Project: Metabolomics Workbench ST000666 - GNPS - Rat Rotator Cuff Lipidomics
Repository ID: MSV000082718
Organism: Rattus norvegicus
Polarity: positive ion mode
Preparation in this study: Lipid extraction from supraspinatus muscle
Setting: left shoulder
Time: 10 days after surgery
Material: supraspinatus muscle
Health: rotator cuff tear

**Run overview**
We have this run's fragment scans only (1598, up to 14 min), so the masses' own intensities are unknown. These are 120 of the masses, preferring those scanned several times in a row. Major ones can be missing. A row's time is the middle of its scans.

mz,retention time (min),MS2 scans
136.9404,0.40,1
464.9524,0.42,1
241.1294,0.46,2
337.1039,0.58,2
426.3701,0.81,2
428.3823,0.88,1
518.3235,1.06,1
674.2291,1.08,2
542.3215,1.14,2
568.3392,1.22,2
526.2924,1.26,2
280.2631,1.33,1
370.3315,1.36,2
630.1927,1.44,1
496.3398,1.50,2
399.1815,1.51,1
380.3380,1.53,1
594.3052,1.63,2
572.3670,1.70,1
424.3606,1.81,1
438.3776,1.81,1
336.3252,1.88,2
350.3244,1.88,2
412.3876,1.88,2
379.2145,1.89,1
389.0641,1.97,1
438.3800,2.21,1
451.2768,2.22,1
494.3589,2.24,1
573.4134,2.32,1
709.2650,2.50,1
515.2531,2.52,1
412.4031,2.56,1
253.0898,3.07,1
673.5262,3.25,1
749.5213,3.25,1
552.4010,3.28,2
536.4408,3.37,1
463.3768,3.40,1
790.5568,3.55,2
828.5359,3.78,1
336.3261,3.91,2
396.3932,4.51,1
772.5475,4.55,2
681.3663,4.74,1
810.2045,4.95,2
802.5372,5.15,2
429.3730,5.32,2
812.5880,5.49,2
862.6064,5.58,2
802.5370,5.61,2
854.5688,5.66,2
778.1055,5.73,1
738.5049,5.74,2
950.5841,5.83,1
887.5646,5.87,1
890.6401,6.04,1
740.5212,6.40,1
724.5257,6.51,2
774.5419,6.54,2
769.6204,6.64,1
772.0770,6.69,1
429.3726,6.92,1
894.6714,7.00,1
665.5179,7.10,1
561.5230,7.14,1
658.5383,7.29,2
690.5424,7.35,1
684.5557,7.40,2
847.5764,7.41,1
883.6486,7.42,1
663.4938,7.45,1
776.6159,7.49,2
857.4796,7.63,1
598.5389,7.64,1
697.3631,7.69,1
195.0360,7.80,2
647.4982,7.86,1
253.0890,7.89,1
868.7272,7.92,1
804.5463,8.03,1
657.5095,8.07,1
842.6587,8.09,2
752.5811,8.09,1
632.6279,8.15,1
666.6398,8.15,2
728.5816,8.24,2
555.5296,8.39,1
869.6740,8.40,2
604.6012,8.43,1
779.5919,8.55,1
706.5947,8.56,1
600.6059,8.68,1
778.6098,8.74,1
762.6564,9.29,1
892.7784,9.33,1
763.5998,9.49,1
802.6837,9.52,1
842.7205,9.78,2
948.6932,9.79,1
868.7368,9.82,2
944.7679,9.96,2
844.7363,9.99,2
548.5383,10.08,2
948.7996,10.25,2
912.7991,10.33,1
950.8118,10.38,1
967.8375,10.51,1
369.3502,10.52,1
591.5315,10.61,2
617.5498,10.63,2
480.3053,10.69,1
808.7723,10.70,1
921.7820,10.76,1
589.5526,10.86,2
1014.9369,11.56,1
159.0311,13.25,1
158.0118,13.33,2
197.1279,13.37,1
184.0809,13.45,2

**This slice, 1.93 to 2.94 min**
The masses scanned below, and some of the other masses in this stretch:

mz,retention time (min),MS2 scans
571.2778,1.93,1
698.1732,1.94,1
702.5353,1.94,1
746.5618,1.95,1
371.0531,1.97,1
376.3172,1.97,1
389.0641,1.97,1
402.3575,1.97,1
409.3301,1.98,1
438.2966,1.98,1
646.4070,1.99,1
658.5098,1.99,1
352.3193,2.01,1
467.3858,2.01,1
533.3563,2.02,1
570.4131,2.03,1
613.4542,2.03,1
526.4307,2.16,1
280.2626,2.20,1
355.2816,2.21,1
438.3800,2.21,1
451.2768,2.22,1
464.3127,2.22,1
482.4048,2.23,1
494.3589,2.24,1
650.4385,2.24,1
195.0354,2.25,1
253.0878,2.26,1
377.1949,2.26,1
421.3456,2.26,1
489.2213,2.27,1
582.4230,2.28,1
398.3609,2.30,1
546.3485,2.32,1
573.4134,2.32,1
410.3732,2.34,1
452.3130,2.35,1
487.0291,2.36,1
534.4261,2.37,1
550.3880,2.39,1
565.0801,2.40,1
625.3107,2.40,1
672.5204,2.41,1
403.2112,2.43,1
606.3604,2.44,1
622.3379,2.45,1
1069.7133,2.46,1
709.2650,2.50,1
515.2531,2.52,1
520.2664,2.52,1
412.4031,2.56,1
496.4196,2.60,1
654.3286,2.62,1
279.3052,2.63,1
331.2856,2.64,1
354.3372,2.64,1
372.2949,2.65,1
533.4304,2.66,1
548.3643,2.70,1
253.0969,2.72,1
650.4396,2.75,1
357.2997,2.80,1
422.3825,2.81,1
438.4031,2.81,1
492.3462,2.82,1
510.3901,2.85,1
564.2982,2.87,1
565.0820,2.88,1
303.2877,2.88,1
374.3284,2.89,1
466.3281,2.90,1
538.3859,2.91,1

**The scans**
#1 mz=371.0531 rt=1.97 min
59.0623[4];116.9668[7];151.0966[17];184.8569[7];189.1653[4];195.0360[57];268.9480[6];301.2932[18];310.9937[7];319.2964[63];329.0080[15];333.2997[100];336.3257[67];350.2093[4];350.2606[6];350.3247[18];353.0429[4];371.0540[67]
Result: Likely metal adduct ion. A better scan would help confirm this. Estimated probability 0.76.

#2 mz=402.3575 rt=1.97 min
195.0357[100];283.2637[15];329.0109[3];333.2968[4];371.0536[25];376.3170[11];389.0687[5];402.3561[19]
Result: Ion formula probably C23H48NO4+. A better scan would help confirm this. Some main peaks are unassigned, so the spectrum may be mixed.

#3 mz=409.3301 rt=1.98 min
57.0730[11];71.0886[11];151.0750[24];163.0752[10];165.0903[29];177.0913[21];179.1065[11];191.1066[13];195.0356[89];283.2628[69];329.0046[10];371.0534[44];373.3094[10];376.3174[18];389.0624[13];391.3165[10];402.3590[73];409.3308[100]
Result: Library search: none. No confident formula. Neutral losses: 2 H2O to 373.3094.

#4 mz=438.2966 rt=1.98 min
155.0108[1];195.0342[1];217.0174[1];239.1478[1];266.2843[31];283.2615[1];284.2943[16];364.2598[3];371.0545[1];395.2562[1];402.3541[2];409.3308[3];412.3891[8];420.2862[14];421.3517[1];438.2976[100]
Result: Level 3: C21H44NO6P | [M+H]+ | LPE O-16:1 or isomer.
Assigned peaks: 155.0108 = C3H8O5P+ | 266.2843 = C18H36N+ | 284.2943 = C18H38NO+ | 364.2598 = C18H39NO4P+ (loss of C3H6O2) | 420.2862 = C21H43NO5P+ (loss of H2O) | 438.2976 = C21H45NO6P+ precursor

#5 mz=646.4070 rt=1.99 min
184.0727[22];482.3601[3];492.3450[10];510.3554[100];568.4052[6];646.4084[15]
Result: Tentatively the lipid PS O-27:3 (C33H60NO9P, [M+H]+). A better scan would help confirm this. Estimated probability 0.66.
Assigned peaks: 184.0727 = C5H15NO4P+ | 646.4084 = C33H61NO9P+ precursor

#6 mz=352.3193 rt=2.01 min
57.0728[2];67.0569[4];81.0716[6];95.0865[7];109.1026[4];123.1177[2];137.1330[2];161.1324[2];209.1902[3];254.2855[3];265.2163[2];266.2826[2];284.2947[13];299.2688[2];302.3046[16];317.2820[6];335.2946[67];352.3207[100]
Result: The ion is C22H42NO2+. Estimated probability 0.99.
Assigned peaks: 95.0865 = C7H11+ | 254.2855 = C17H36N+ (loss of C5H6O2) | 284.2947 = C18H38NO+ (loss of C4H4O) | 302.3046 = C18H40NO2+ (loss of C4H2) | 335.2946 = C22H39O2+ (loss of NH3) | 352.3207 = C22H42NO2+ precursor

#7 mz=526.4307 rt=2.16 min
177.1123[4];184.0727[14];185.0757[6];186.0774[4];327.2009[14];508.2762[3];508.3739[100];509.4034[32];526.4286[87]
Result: Ion formula probably C27H60NO8+. A better scan would help confirm this.

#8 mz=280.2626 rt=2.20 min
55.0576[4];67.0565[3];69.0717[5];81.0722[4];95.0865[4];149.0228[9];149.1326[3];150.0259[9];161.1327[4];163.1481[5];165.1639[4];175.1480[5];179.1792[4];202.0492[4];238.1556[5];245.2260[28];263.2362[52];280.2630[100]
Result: The ion is C18H34NO+. Estimated probability 0.99.
Assigned peaks: 95.0865 = C7H11+ | 149.1326 = C11H17+ | 163.1481 = C12H19+ | 165.1639 = C12H21+ | 179.1792 = C13H23+ | 245.2260 = C18H29+ (loss of H2O + NH3) | 263.2362 = C18H31O+ (loss of NH3) | 280.2630 = C18H34NO+ precursor

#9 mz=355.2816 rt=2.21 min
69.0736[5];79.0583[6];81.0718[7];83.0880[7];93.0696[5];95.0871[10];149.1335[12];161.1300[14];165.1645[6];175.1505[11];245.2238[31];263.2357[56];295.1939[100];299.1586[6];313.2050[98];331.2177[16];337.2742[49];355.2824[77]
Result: Ion formula probably C21H39O4+. A better scan would help confirm this. Some main peaks are unassigned, so the spectrum may be mixed.

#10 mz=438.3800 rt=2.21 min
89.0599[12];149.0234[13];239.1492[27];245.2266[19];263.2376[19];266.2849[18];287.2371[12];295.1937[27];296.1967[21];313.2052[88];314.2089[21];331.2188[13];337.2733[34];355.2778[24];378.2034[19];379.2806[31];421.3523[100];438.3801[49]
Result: Ion formula probably C23H52NO6+. A better scan would help confirm this. Some main peaks are unassigned, so the spectrum may be mixed.

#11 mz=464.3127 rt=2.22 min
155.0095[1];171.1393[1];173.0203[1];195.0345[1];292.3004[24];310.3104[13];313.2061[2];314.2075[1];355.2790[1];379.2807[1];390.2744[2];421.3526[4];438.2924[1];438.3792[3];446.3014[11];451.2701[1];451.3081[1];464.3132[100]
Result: [M+H]+ of LPE O-18:2, C23H46NO6P. Estimated probability 0.93.
Assigned peaks: 173.0203 = C3H10O6P+ | 292.3004 = C20H38N+ | 310.3104 = C20H40NO+ | 446.3014 = C23H45NO5P+ (loss of H2O) | 464.3132 = C23H47NO6P+ precursor

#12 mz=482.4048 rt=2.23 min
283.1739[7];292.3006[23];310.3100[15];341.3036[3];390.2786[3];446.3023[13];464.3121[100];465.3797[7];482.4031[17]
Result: Ion formula probably C25H56NO7+. Some main peaks are unassigned, so the spectrum may be mixed.

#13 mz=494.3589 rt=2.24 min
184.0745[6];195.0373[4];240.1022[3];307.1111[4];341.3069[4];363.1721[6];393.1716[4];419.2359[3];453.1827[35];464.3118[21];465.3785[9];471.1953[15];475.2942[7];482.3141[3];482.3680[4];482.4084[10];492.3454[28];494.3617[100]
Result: Ion formula probably C25H53NO6P+.

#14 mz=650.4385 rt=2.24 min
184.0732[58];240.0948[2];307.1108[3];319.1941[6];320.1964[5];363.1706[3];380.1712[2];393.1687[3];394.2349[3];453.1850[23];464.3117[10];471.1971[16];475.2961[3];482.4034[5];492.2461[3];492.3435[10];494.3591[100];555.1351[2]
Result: Tentatively the lipid PC 25:1;O (C33H64NO9P, [M+H]+). Estimated probability 0.61.
Assigned peaks: 184.0732 = C5H15NO4P+ | 464.3117 = C23H47NO6P+ | 492.3435 = C25H51NO6P+ | 494.3591 = C25H53NO6P+

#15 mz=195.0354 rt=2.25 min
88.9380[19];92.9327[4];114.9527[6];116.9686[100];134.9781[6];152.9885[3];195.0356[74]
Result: Likely inorganic or metal-containing ion. Estimated probability 0.80.

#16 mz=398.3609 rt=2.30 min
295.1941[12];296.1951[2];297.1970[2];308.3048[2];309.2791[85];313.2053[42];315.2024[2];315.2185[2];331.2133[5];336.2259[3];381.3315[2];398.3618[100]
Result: Ion formula probably C24H48NO3+. Estimated probability 0.67.
Assigned peaks: 309.2791 = C20H37O2+ (loss of C4H11NO) | 398.3618 = C24H48NO3+ precursor

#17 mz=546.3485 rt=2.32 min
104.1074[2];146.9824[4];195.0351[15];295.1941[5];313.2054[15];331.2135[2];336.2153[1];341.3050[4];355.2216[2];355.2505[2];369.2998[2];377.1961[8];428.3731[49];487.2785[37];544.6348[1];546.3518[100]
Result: Tentatively the lipid LPC 18:0 or its isomer PC O-18:0 (C26H54NO7P, [M+Na]+). A better scan would help confirm this. Estimated probability 0.56.
Assigned peaks: 104.1074 = C5H14NO+ | 146.9824 = C2H5NaO4P+ | 341.3050 = C21H41O3+ | 369.2998 = C22H41O4+ | 428.3731 = C25H50NO4+ | 487.2785 = C23H45NaO7P+ (loss of C3H9N) | 546.3518 = C26H54NNaO7P+ precursor

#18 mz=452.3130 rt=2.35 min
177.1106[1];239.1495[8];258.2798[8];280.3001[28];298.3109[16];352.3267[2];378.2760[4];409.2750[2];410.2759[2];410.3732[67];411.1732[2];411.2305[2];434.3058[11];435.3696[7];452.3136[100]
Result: Ion formula probably C22H47NO6P+.

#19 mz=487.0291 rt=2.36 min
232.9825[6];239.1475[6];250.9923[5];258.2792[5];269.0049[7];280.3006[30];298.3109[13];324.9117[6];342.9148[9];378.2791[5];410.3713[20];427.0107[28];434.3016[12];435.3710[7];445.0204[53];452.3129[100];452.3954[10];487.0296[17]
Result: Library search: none. No confident formula. Neutral losses: C2H2O to 445.0204, C2H4O2 to 427.0107.

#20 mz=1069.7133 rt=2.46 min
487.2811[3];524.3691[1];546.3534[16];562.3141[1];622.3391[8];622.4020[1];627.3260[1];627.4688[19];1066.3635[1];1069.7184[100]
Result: The ion is C52H108N2NaO14P2+. Another ion of the same compound would help confirm this.

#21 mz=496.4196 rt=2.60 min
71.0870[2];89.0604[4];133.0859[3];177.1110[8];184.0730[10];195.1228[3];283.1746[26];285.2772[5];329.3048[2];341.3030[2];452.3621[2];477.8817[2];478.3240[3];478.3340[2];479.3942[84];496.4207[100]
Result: Likely formula C26H54O7 ([M+NH4]+, ion C26H58NO7+). Estimated probability 0.93.
Assigned peaks: 283.1746 = C12H27O7+ | 479.3942 = C26H55O7+ (loss of NH3) | 496.4207 = C26H58NO7+ precursor

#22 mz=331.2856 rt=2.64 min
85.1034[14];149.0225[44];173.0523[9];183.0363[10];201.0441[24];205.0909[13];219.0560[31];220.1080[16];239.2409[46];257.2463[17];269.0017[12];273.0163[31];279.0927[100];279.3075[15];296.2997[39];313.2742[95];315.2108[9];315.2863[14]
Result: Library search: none. No confident formula.

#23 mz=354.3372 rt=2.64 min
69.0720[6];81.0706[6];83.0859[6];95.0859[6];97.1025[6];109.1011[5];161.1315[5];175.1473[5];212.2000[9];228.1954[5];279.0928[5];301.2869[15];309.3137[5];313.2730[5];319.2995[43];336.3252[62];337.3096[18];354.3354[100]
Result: The ion is C22H44NO2+. Estimated probability 1.00.
Assigned peaks: 81.0706 = C6H9+ | 83.0859 = C6H11+ | 95.0859 = C7H11+ | 109.1011 = C8H13+ | 175.1473 = C13H19+ | 212.2000 = C13H26NO+ | 228.1954 = C13H26NO2+ | 309.3137 = C21H41O+ (loss of CH3NO) | 319.2995 = C22H39O+ (loss of H2O + NH3) | 336.3252 = C22H42NO+ (loss of H2O) | 337.3096 = C22H41O2+ (loss of NH3) | 354.3354 = C22H44NO2+ precursor

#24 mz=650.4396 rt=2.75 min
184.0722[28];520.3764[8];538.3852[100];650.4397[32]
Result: Tentatively the lipid PC 25:1;O (C33H64NO9P, [M+H]+). A better scan would help confirm this. Estimated probability 0.64.
Assigned peaks: 520.3764 = C27H55NO6P+ | 538.3852 = C27H57NO7P+ | 650.4397 = C33H65NO9P+ precursor

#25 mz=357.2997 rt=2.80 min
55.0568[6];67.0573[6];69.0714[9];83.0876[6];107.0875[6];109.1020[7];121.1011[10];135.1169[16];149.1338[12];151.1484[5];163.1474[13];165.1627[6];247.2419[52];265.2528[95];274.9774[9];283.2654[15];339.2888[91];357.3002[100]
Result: C21H40O4, seen as [M+H]+: MG 18:1. Double-bond position and branching are not determined.
Assigned peaks: 109.1020 = C8H13+ | 121.1011 = C9H13+ | 135.1169 = C10H15+ | 151.1484 = C11H19+ | 163.1474 = C12H19+ | 247.2419 = C18H31+ | 265.2528 = C18H33O+ (loss of C3H8O3) | 339.2888 = C21H39O3+ (loss of H2O) | 357.3002 = C21H41O4+ precursor

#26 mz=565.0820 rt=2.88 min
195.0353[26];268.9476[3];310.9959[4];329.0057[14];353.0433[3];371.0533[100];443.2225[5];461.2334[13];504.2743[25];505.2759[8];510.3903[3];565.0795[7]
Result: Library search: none. Formula candidates: C16H27N2O16P2+ 0.09.

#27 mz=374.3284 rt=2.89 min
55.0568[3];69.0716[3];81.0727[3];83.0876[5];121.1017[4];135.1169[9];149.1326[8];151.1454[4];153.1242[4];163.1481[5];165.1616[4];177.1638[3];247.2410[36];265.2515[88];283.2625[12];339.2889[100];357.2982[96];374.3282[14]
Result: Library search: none. No confident formula. Fragments with one fitting formula: 149.1326 C11H17+, 135.1169 C10H15+.

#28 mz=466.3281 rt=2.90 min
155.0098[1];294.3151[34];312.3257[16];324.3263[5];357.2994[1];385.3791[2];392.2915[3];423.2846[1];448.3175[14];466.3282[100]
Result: The ion is C23H49NO6P+. Estimated probability 1.00. Likely class: Glycerophospholipids.
Assigned peaks: 294.3151 = C20H40N+ | 312.3257 = C20H42NO+ | 324.3263 = C21H42NO+ | 392.2915 = C20H43NO4P+ (loss of C3H6O2) | 448.3175 = C23H47NO5P+ (loss of H2O) | 466.3282 = C23H49NO6P+ precursor

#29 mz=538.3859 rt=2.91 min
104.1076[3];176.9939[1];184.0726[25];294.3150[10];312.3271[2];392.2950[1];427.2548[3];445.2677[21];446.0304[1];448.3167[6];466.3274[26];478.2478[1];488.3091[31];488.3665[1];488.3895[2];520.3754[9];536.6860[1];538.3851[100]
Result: Lipid: LPC 19:0 (C27H56NO7P, [M+H]+). Branching and the place of the chain on the backbone are not determined.
Assigned peaks: 104.1076 = C5H14NO+ | 176.9939 = C5H6O5P+ | 184.0726 = C5H15NO4P+ | 294.3150 = C20H40N+ | 312.3271 = C20H42NO+ | 448.3167 = C23H47NO5P+ (loss of C4H10O2) | 466.3274 = C23H49NO6P+ (loss of C4H8O) | 520.3754 = C27H55NO6P+ (loss of H2O) | 538.3851 = C27H57NO7P+ precursor

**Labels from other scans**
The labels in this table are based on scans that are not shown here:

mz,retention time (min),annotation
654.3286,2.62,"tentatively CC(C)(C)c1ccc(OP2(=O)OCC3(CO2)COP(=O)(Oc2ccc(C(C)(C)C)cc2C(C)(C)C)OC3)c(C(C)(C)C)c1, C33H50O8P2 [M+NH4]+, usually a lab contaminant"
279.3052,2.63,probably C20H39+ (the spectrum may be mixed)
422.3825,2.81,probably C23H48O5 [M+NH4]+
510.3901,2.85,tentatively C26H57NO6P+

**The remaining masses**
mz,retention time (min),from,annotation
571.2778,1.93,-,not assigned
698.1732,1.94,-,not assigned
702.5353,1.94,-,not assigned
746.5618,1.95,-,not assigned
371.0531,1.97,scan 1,probably a metal adduct ion
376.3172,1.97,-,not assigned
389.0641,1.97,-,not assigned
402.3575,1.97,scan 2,tentatively C23H48NO4+ (the spectrum may be mixed)
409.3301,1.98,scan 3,not assigned
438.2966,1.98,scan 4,"tentatively LPE O-16:1 or an isomer, C21H44NO6P [M+H]+"
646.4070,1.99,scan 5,"tentatively PS O-27:3, C33H60NO9P [M+H]+"
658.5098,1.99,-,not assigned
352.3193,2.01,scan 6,C22H42NO2+
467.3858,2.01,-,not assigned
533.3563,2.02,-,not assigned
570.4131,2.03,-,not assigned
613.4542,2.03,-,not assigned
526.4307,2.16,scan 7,tentatively C27H60NO8+
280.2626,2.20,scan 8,C18H34NO+
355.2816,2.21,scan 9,tentatively C21H39O4+ (the spectrum may be mixed)
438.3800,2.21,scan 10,tentatively C23H52NO6+ (the spectrum may be mixed)
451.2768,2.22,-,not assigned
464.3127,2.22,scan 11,"LPE O-18:2, C23H46NO6P [M+H]+"
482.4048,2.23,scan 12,tentatively C25H56NO7+ (the spectrum may be mixed)
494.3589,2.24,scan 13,tentatively C25H53NO6P+
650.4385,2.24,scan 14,"tentatively PC 25:1;O, C33H64NO9P [M+H]+"
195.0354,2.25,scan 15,probably an inorganic or metal-containing ion
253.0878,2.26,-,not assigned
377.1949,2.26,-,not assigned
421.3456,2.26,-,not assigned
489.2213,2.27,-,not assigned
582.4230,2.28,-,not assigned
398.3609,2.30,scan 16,tentatively C24H48NO3+
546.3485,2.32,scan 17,"tentatively LPC 18:0 or its isomer PC O-18:0, C26H54NO7P [M+Na]+"
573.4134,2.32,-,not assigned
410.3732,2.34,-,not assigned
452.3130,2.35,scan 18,tentatively C22H47NO6P+
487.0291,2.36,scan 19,not assigned
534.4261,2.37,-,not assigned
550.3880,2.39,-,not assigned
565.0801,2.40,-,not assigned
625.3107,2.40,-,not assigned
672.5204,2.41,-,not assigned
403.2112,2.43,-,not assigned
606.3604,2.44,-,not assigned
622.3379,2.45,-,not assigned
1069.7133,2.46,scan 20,probably C52H108N2NaO14P2+
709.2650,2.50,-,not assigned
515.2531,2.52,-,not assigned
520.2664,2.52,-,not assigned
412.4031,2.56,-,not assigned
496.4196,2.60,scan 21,probably C26H54O7 [M+NH4]+
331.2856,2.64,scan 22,not assigned
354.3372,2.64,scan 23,C22H44NO2+
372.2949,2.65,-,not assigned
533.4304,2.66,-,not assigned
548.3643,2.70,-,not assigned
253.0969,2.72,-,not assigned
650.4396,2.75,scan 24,"tentatively PC 25:1;O, C33H64NO9P [M+H]+"
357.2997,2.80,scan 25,"putatively MG 18:1, C21H40O4 [M+H]+"
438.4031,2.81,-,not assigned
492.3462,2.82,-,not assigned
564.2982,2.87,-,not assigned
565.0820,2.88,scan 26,not assigned
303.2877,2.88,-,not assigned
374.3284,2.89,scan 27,not assigned
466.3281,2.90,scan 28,C23H49NO6P+
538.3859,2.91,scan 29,"LPC 19:0, C27H56NO7P [M+H]+"